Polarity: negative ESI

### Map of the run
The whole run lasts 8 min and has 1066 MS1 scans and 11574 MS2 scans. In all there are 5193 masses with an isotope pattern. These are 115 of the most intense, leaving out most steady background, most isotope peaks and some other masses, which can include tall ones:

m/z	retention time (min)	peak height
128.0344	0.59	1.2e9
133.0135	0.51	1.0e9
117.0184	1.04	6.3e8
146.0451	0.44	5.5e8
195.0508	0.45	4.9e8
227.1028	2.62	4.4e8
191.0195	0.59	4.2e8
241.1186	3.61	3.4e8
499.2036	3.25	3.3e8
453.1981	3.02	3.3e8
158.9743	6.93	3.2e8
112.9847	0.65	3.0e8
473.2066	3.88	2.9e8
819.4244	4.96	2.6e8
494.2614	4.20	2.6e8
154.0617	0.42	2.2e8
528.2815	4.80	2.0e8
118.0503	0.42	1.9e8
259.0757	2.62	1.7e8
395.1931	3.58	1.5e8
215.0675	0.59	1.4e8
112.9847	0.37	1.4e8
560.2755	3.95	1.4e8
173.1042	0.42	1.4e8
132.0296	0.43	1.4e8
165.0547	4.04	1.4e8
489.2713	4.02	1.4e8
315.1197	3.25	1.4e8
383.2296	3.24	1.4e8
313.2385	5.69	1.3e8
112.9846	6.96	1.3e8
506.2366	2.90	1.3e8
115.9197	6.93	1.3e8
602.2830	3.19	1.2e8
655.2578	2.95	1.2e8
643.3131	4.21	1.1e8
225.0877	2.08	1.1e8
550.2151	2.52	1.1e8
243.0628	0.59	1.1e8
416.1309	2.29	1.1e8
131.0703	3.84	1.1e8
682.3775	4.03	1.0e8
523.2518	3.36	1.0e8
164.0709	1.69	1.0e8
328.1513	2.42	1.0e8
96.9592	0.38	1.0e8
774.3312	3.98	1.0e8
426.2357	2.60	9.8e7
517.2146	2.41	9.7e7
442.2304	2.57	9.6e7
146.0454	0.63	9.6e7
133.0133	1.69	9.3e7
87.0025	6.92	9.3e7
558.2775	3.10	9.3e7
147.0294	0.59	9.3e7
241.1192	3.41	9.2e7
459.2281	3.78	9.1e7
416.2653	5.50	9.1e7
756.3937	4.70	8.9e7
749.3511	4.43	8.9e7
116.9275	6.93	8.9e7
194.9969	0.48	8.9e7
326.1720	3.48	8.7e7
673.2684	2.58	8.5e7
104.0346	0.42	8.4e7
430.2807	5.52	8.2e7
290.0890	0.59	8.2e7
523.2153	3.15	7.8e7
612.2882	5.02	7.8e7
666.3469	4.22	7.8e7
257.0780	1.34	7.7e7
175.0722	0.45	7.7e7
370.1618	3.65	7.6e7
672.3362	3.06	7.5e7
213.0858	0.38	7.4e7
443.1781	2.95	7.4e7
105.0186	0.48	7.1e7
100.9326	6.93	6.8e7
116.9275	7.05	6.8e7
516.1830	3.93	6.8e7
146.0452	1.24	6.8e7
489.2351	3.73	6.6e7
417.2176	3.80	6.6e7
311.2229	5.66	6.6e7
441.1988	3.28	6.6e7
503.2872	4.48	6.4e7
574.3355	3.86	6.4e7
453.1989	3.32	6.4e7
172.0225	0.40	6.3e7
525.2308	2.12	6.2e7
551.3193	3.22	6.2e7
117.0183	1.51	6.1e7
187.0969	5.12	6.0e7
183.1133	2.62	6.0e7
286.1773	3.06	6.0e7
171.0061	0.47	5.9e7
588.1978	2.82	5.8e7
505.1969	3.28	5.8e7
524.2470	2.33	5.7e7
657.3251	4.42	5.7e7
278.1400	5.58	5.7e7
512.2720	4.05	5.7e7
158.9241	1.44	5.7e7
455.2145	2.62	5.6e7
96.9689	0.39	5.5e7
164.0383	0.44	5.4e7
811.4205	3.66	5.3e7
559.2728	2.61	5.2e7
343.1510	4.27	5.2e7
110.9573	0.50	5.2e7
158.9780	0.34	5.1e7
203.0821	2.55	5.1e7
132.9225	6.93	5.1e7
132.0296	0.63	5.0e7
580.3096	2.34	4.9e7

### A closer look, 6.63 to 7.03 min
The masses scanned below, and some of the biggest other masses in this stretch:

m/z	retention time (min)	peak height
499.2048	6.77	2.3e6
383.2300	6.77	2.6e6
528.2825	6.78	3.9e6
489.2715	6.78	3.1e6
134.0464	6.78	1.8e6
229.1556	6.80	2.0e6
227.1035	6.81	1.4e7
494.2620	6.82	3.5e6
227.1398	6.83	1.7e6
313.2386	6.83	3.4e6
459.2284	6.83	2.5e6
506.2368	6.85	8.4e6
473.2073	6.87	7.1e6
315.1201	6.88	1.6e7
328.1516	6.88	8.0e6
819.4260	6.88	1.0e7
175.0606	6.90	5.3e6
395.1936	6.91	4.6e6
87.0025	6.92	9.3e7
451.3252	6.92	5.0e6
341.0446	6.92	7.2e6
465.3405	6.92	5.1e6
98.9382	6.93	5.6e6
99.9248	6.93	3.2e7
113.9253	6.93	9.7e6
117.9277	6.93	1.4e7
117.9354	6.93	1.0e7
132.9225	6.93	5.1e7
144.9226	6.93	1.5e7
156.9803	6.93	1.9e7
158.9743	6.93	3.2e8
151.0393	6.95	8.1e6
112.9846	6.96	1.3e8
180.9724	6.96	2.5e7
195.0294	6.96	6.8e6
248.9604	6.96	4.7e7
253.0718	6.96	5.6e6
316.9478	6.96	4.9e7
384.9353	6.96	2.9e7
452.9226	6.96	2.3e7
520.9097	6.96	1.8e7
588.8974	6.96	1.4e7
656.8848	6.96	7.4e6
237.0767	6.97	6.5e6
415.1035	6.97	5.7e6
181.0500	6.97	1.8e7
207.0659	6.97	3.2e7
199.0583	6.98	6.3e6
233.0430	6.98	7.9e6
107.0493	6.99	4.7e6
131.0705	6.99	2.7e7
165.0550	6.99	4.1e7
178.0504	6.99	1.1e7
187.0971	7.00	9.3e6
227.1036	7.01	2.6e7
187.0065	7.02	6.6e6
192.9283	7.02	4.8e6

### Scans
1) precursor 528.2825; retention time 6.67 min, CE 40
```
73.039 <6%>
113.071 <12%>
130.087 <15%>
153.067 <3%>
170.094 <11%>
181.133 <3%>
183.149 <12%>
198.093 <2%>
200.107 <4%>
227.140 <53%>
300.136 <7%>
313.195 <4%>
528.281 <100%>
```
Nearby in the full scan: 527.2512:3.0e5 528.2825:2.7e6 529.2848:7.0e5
C27H38N5O6-; most likely C27H39N5O6 as [M-H]-. No structure assigned. (p = 1.00).
Fragment ions: 528.281 C27H38N5O6- precursor; 313.195 C24H25-; 227.140 C11H19N2O3-; 200.107 C13H14NO-; 183.149 C10H19N2O-; 181.133 C10H17N2O-; 130.087 C6H12NO2-; 113.071 C5H9N2O-; 73.039 C2H5N2O-
Possible structures for C27H39N5O6 [M-H]- (probability): CC(C)CC(NC(=O)C1CCCN1C(=O)C(Cc1ccccc1)NC(=O)C1CCCN1C(=O)CN)C(=O)O (0.16); CCC(C)C(NC(=O)C1CCCN1C(=O)C(Cc1ccccc1)NC(=O)C1CCCN1C(=O)CN)C(=O)O (0.08); something else (0.76)

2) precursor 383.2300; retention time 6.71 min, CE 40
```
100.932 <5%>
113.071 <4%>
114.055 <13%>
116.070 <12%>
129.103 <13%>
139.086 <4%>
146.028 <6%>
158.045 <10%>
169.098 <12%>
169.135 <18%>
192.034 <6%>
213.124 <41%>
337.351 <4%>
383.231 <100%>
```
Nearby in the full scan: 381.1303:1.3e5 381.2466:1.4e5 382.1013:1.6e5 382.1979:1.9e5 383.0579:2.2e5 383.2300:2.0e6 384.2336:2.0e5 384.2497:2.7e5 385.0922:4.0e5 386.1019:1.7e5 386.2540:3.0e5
By mass alone: 169.135 C9H17N2O-, 116.070 C5H10NO2-, 114.055 C5H8NO2-, 113.071 C5H9N2O-.

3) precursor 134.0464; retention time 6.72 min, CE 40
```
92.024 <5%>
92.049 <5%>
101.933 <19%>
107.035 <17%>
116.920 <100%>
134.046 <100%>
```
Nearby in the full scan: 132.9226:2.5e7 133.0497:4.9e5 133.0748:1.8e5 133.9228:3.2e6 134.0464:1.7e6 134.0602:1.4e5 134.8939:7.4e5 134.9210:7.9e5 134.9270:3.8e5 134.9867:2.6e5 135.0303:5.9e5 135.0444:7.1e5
Ion formula C5H4N5-; adduct and structure open. The spectrum may be mixed.

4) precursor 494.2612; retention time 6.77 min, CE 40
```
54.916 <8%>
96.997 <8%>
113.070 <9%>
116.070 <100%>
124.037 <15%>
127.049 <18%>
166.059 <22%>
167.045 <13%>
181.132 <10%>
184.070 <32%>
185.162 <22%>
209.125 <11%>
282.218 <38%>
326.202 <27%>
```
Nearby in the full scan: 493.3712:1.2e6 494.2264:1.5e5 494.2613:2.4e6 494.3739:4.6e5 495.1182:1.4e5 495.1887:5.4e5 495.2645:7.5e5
C23H36N5O7-; most likely C23H37N5O7 as [M-H]-. No structure assigned. (p = 0.97).
Fragment ions: 326.202 C11H28N5O6- loss of C12H8O; 181.132 C10H17N2O-; 167.045 C7H7N2O3-; 127.049 C5H7N2O2-; 116.070 C5H10NO2-; 113.070 C5H9N2O-

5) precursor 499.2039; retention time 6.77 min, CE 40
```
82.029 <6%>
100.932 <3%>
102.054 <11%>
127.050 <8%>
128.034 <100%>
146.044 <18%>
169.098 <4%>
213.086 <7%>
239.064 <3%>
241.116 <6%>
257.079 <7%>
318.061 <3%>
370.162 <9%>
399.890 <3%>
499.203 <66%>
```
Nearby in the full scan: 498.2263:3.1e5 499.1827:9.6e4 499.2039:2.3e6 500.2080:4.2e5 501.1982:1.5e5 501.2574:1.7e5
Ion formula C21H31N4O10-; adduct and structure open. (p = 0.95).
Fragment ions: 499.203 C21H31N4O10- precursor; 257.079 C15H13O4-; 241.116 C11H17N2O4-; 213.086 C9H13N2O4-; 146.044 C5H8NO4-; 128.034 C5H6NO3-; 127.050 C5H7N2O2-; 102.054 C4H8NO2-; 82.029 C4H4NO-

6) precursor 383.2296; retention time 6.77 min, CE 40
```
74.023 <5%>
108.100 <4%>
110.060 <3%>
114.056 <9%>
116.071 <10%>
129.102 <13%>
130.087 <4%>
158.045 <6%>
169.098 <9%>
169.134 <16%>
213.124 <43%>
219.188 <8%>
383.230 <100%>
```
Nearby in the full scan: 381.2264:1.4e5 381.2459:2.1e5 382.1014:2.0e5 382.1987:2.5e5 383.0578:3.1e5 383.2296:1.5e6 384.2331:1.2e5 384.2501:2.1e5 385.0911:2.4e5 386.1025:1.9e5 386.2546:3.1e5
Ion formula C18H31N4O5-; adduct and structure open. (p = 0.99). Likely class: Polypeptides.
Fragment ions: 383.230 C18H31N4O5- precursor; 213.124 C10H17N2O3- loss of C8H14N2O2; 169.134 C9H17N2O-; 169.098 C8H13N2O2-; 158.045 C6H8NO4-; 130.087 C6H12NO2-; 129.102 C6H13N2O-; 116.071 C5H10NO2-; 114.056 C5H8NO2-; 110.060 C6H8NO-

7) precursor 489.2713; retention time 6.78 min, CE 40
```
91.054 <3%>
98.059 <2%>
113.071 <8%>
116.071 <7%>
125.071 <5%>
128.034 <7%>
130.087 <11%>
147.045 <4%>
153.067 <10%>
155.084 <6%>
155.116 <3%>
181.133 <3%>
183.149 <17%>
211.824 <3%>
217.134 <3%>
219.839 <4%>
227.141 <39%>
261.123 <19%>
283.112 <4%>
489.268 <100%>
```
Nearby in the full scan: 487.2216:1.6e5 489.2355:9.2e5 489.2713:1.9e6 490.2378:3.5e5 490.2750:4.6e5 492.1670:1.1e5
Ion formula C25H37N4O6-; adduct and structure open. (p = 0.99).
Fragment ions: 489.268 C25H37N4O6- precursor; 261.123 C14H17N2O3-; 217.134 C13H17N2O-; 183.149 C10H19N2O-; 181.133 C10H17N2O-; 155.084 C12H11-; 153.067 C7H9N2O2-; 147.045 C9H7O2-; 130.087 C6H12NO2-; 128.034 C5H6NO3-; 125.071 C6H9N2O-; 116.071 C5H10NO2-; 113.071 C5H9N2O-; 98.059 C5H8NO-; 91.054 C7H7-

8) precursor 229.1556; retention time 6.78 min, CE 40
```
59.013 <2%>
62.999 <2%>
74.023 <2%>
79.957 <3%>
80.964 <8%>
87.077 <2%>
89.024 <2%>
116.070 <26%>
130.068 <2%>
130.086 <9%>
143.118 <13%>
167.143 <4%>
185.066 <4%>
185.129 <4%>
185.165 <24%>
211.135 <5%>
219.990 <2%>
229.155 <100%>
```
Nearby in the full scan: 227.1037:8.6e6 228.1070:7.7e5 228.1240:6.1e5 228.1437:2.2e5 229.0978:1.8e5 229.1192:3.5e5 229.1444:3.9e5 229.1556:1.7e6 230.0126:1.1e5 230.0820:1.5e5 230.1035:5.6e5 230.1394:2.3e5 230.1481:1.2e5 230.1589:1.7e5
Neutral losses: CO2 to 185.165. Formula candidates: C11H21N2O3-, score 0.86. Top candidate: [M-H]- of C11H22N2O3. Under C11H21N2O3-: fragment formulas: 185.165 C10H21N2O-, 185.129 C9H17N2O2-, 143.118 C7H15N2O-, 130.086 C6H12NO2-, 116.070 C5H10NO2-, 89.024 C3H5O3-, 74.023 C2H4NO2-, 59.013 C2H3O2-.

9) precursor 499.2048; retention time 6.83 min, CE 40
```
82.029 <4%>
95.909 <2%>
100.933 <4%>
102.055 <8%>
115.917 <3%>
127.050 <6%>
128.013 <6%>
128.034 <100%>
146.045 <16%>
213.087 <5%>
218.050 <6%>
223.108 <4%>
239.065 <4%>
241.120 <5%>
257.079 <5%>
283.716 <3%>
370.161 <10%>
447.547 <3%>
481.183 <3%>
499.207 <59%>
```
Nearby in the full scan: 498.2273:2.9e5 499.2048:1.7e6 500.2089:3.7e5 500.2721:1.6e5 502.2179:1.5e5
By mass alone: 128.034 C5H6NO3-, 102.055 C4H8NO2-. Formula candidates: C19H36N2O11P-, score 0.17.

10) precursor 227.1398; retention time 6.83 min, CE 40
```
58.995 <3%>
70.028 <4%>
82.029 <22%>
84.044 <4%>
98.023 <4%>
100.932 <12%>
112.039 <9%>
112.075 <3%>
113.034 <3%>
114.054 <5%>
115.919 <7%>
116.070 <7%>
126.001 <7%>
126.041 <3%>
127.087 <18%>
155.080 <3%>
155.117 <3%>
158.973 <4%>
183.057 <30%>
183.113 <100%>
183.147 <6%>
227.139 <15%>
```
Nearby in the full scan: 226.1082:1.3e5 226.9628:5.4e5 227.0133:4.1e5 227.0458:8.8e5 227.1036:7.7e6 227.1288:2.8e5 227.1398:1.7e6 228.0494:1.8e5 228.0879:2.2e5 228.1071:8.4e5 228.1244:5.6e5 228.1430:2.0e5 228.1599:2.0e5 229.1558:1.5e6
Ion formula C11H19N2O3-; adduct and structure open. (p = 0.99).
Fragment ions: 227.139 C11H19N2O3- precursor; 183.113 C9H15N2O2- loss of C2H4O; 127.087 C6H11N2O- loss of C5H8O2; 116.070 C5H10NO2- loss of C6H9NO; 114.054 C5H8NO2- loss of C6H11NO; 112.039 C5H6NO2- loss of C6H13NO; 84.044 C4H6NO- loss of C7H13NO2; 82.029 C4H4NO- loss of C7H15NO2

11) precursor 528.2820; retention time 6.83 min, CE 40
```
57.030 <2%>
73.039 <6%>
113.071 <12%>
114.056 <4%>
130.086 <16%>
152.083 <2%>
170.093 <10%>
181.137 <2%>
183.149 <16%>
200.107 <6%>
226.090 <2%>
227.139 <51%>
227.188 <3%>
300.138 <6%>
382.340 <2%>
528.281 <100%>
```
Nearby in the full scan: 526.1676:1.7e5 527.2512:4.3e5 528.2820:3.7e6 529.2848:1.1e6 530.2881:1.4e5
C27H38N5O6-; most likely C27H39N5O6 as [M-H]-. No structure assigned. (p = 0.98). Likely class: Polypeptides.
Fragment ions: 528.281 C27H38N5O6- precursor; 227.139 C11H19N2O3-; 200.107 C13H14NO-; 183.149 C10H19N2O-; 170.093 C7H12N3O2-; 152.083 C7H10N3O-; 130.086 C6H12NO2-; 114.056 C5H8NO2-; 113.071 C5H9N2O-; 73.039 C2H5N2O-
Possible structures for C27H39N5O6 [M-H]- (probability): CC(C)CC(NC(=O)C1CCCN1C(=O)C(Cc1ccccc1)NC(=O)C1CCCN1C(=O)CN)C(=O)O (0.16); CCC(C)C(NC(=O)C1CCCN1C(=O)C(Cc1ccccc1)NC(=O)C1CCCN1C(=O)CN)C(=O)O (0.08); something else (0.76)

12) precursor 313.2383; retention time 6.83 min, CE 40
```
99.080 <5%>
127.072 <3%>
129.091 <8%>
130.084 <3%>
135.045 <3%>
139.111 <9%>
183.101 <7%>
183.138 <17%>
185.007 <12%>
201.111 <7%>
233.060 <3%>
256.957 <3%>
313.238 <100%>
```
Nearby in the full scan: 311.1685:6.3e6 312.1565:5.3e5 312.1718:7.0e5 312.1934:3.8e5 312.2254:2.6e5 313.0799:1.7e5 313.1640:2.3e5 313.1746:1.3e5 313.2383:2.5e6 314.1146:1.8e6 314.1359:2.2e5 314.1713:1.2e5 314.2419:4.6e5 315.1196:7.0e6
C18H33O4-; most likely C18H34O4 as [M-H]-. No structure assigned. (p = 0.98).
Fragment ions: 313.238 C18H33O4- precursor; 201.111 C10H17O4- loss of C8H16; 183.138 C11H19O2- loss of C7H14O2; 183.101 C10H15O3- loss of C8H18O; 139.111 C9H15O- loss of C9H18O3; 135.045 C8H7O2-; 129.091 C7H13O2- loss of C11H20O2; 99.080 C6H11O-

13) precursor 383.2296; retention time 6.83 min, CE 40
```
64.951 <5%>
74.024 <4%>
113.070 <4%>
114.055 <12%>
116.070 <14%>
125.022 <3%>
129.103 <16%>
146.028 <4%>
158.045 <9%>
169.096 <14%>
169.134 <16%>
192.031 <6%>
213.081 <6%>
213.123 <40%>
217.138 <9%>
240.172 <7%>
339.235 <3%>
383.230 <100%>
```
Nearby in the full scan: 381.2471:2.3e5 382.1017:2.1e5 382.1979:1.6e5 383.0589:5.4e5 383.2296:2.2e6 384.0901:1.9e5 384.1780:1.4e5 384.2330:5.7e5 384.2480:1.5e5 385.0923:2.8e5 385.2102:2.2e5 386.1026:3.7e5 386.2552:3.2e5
By mass alone: 116.070 C5H10NO2-, 74.024 C2H4NO2-. Formula candidates: C18H31N4O5-, score 0.21.

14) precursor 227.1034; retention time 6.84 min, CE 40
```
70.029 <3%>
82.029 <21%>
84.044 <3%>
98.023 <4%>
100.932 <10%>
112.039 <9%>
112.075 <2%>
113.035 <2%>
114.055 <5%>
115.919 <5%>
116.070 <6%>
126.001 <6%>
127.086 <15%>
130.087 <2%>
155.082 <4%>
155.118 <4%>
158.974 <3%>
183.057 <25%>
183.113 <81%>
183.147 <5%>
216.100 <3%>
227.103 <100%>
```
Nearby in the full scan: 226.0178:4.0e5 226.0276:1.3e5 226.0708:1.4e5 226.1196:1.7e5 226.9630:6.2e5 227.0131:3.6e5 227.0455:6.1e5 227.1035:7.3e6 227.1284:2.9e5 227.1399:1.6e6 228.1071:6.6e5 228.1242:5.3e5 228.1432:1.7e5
[M-H]- of C10H16N2O4; probably Pyroglutamylvaline, CC(C)C(NC(=O)C1CCC(=O)N1)C(=O)O or a near isomer. (p = 0.74).
Fragment ions: 227.103 C10H15N2O4- precursor; 183.113 C9H15N2O2- loss of CO2; 155.118 C8H15N2O- loss of C2O3; 155.082 C7H11N2O2- loss of C3H4O2; 127.086 C6H11N2O- loss of C4H4O3; 116.070 C5H10NO2- loss of C5H5NO2; 114.055 C5H8NO2- loss of C5H7NO2; 112.039 C5H6NO2- loss of C5H9NO2; 98.023 C4H4NO2- loss of C6H11NO2; 82.029 C4H4NO- loss of C6H11NO3

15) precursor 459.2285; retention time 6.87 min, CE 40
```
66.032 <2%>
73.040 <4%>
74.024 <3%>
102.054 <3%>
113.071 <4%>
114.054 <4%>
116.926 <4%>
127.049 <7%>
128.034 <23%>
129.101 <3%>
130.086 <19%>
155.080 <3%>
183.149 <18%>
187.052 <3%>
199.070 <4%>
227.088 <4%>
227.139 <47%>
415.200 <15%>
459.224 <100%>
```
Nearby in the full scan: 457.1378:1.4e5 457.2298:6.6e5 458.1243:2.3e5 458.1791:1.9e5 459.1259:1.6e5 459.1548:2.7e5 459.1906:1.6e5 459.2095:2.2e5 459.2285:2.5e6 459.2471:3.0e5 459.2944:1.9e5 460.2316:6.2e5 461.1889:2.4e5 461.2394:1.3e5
C20H35N4O6S-; most likely C20H36N4O6S as [M-H]-. No structure assigned. (p = 0.89). Likely class: Carboxylic acids and derivatives.
Fragment ions: 459.224 C20H35N4O6S- precursor; 415.200 C18H31N4O5S- loss of C2H4O; 227.139 C11H19N2O3-; 227.088 C15H15S-; 199.070 C8H11N2O4-; 183.149 C10H19N2O-; 155.080 C7H11N2O2-; 130.086 C6H12NO2-; 129.101 C6H13N2O-; 128.034 C5H6NO3-; 127.049 C5H7N2O2-; 113.071 C5H9N2O-; 74.024 C2H4NO2-; 73.040 C2H5N2O-

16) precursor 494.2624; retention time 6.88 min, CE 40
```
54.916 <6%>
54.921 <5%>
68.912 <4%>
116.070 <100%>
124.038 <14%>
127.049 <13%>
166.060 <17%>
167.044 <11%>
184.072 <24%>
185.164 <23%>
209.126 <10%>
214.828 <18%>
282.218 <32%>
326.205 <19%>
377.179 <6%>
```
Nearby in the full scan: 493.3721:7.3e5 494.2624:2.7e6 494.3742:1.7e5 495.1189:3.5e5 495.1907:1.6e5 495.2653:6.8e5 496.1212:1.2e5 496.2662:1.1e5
C23H36N5O7-; most likely C23H37N5O7 as [M-H]-. No structure assigned. (p = 0.97).
Fragment ions: 377.179 C18H25N4O5- loss of C5H11NO2; 326.205 C16H28N3O4- loss of C7H8N2O3; 185.164 C10H21N2O-; 167.044 C7H7N2O3-; 166.060 C7H8N3O2-; 127.049 C5H7N2O2-; 116.070 C5H10NO2-

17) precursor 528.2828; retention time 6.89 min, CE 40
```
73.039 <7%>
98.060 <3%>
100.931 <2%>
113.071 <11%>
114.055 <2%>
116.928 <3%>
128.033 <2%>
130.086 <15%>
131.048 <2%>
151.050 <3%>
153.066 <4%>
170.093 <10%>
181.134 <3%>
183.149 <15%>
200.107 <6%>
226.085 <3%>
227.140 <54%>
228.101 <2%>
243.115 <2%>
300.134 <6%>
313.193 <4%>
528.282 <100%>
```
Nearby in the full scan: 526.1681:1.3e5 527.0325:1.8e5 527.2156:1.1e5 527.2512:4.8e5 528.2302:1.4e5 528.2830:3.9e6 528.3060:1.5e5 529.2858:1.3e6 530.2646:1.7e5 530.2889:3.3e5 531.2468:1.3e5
C27H38N5O6-; most likely C27H39N5O6 as [M-H]-. No structure assigned. (p = 0.98).
Fragment ions: 528.282 C27H38N5O6- precursor; 313.193 C24H25-; 243.115 C19H15-; 227.140 C11H19N2O3-; 226.085 C14H12NO2-; 200.107 C13H14NO-; 183.149 C10H19N2O-; 181.134 C10H17N2O-; 153.066 C7H9N2O2-; 151.050 C7H7N2O2-; 130.086 C6H12NO2-; 128.033 C5H6NO3-; 114.055 C5H8NO2-; 113.071 C5H9N2O-; 98.060 C5H8NO-; 73.039 C2H5N2O-
Possible structures for C27H39N5O6 [M-H]- (probability): CC(C)CC(NC(=O)C1CCCN1C(=O)C(Cc1ccccc1)NC(=O)C1CCCN1C(=O)CN)C(=O)O (0.16); CCC(C)C(NC(=O)C1CCCN1C(=O)C(Cc1ccccc1)NC(=O)C1CCCN1C(=O)CN)C(=O)O (0.08); something else (0.76)

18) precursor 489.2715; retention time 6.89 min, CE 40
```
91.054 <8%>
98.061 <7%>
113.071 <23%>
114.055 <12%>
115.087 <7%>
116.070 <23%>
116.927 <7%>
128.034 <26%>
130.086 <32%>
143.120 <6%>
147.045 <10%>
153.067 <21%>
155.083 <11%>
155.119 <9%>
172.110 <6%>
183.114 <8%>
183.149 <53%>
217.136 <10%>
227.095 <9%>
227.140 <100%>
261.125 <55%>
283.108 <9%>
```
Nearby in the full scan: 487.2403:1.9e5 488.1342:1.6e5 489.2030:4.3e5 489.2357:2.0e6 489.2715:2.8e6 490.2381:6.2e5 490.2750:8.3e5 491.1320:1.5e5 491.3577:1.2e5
By mass alone: 155.119 C8H15N2O-, 116.070 C5H10NO2-, 115.087 C5H11N2O-, 114.055 C5H8NO2-, 113.071 C5H9N2O-, 91.054 C7H7-.

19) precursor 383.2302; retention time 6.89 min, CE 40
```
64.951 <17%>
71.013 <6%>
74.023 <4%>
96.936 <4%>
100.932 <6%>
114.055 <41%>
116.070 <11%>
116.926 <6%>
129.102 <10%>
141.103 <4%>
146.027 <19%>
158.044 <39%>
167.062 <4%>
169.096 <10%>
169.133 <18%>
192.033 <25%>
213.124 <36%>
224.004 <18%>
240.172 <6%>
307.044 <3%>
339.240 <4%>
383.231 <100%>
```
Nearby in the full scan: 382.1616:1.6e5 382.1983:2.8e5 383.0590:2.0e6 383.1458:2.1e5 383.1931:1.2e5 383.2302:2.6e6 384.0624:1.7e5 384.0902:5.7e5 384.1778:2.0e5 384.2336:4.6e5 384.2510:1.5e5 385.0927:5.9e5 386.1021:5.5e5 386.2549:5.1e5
By mass alone: 141.103 C7H13N2O-, 116.070 C5H10NO2-, 114.055 C5H8NO2-, 74.023 C2H4NO2-, 71.013 C3H3O2-.

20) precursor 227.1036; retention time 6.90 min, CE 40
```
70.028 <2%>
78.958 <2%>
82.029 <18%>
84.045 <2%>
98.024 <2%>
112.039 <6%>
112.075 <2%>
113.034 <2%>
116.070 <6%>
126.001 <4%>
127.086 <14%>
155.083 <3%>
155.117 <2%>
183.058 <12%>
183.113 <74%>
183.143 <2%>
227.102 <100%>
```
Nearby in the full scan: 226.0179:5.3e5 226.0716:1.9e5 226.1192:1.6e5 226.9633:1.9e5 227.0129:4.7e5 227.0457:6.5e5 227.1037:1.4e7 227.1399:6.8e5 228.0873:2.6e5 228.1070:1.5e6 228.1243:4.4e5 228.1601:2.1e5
Ion formula C10H15N2O4-; adduct and structure open. (p = 1.00).
Fragment ions: 227.102 C10H15N2O4- precursor; 183.113 C9H15N2O2- loss of CO2; 127.086 C6H11N2O- loss of C4H4O3; 116.070 C5H10NO2- loss of C5H5NO2; 112.039 C5H6NO2- loss of C5H9NO2; 82.029 C4H4NO- loss of C6H11NO3

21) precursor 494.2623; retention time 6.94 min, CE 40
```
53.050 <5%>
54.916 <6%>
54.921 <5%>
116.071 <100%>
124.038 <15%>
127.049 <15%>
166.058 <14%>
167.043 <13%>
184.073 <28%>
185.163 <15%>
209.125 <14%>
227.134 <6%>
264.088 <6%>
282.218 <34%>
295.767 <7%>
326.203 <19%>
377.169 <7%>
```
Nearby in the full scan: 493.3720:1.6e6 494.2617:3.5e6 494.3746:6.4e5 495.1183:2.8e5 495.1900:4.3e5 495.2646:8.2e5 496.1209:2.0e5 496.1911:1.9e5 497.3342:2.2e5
C23H36N5O7-; most likely C23H37N5O7 as [M-H]-. No structure assigned. (p = 0.97).
Fragment ions: 377.169 C19H25N2O6- loss of C4H11N3O; 326.203 C11H28N5O6- loss of C12H8O; 227.134 C6H19N4O5-; 116.071 C5H10NO2-

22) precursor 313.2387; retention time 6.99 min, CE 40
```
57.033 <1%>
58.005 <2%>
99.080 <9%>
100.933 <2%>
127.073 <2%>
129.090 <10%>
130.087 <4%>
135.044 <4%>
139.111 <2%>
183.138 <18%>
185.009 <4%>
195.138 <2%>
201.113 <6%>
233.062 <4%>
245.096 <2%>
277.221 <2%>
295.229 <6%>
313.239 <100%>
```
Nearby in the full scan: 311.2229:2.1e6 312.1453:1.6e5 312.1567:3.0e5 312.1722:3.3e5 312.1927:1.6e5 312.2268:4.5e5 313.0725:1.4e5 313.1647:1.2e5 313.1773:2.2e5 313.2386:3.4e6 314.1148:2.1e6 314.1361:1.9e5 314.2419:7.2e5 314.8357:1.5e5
Tentative: FA 18:1;O2 (C18H34O4, [M-H]-).
Fragment ions: 195.138 C12H19O2- loss of C6H14O2; 183.138 C11H19O2- loss of C7H14O2; 129.090 C7H13O2- loss of C11H20O2; 99.080 C6H11O-

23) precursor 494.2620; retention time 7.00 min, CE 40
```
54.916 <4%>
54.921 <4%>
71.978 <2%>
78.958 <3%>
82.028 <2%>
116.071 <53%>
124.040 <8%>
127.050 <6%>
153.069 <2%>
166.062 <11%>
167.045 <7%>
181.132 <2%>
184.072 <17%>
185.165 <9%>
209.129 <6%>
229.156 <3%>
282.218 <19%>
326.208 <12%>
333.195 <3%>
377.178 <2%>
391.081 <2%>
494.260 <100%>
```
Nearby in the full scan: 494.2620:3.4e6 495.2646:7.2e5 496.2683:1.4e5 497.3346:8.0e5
C23H36N5O7-; most likely C23H37N5O7 as [M-H]-. No structure assigned. (p = 0.97).
Fragment ions: 494.260 C23H36N5O7- precursor; 377.178 C18H25N4O5- loss of C5H11NO2; 333.195 C22H25N2O-; 209.129 C11H17N2O2-; 185.165 C10H21N2O-; 184.072 C7H10N3O3-; 181.132 C10H17N2O-; 167.045 C7H7N2O3-; 166.062 C7H8N3O2-; 127.050 C5H7N2O2-; 124.040 C6H6NO2-; 116.071 C5H10NO2-

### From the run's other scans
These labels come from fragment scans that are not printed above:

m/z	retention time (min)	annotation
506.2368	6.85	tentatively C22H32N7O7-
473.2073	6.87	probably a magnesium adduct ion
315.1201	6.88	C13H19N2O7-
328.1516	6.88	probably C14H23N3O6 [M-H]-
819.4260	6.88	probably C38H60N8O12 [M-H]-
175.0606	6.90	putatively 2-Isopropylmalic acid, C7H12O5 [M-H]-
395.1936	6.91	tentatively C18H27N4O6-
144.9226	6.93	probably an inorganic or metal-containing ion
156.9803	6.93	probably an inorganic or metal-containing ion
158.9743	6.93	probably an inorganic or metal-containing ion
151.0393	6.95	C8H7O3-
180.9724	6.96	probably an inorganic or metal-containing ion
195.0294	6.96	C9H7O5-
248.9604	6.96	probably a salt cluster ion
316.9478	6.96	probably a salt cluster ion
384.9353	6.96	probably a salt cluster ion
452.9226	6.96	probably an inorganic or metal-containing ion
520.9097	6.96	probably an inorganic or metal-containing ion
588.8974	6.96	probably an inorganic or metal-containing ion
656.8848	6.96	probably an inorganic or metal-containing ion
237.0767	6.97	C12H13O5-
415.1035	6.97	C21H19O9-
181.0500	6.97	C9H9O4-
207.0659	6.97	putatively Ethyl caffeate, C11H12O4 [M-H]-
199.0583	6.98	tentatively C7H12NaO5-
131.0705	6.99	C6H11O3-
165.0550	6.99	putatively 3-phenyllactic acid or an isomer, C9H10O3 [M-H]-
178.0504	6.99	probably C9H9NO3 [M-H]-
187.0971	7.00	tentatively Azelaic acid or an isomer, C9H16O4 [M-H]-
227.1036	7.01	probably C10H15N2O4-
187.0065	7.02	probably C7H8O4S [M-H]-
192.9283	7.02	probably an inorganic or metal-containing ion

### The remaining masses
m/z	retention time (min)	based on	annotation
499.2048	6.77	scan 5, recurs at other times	C21H31N4O10- (perhaps background, or a peak's tail)
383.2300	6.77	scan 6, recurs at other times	C18H31N4O5- (perhaps background, or a peak's tail)
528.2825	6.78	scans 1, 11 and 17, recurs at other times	probably C27H39N5O6 [M-H]- (perhaps background, or a peak's tail)
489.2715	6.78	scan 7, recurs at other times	C25H37N4O6- (perhaps background, or a peak's tail)
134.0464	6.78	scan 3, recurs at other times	probably C5H4N5- (the spectrum may be mixed) (perhaps background, or a peak's tail)
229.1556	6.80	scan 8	not assigned
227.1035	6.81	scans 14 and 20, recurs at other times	likely Pyroglutamylvaline or an isomer, C10H16N2O4 [M-H]- (perhaps background, or a peak's tail)
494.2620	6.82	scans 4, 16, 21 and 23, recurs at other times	probably C23H37N5O7 [M-H]- (perhaps background, or a peak's tail)
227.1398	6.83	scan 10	C11H19N2O3-
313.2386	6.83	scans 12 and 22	tentatively FA 18:1;O2 or an isomer, C18H34O4 [M-H]-
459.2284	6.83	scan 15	probably C20H36N4O6S [M-H]-
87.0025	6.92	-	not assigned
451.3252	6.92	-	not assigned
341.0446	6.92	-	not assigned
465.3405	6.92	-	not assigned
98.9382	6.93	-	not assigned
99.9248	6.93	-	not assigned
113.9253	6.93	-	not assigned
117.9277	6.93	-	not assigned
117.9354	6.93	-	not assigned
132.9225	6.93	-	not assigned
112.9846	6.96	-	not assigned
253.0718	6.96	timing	probably [M+HCOO]- of the molecule that gives 207.0659 (putatively Ethyl caffeate)
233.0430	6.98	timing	probably [M-H+HCOONa]- of the molecule that gives 165.0550 (putatively 3-phenyllactic acid or an isomer)
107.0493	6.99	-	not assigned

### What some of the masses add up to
- At 6.97 min, 2 masses probably come from one molecule, putatively Ethyl caffeate (C11H12O4): 207.0659 [M-H]- and 253.0718 [M+HCOO]-.
- At 6.99 min, 2 masses probably come from one molecule, putatively 3-phenyllactic acid or an isomer (C9H10O3): 165.0550 [M-H]- and 233.0430 [M-H+HCOONa]-.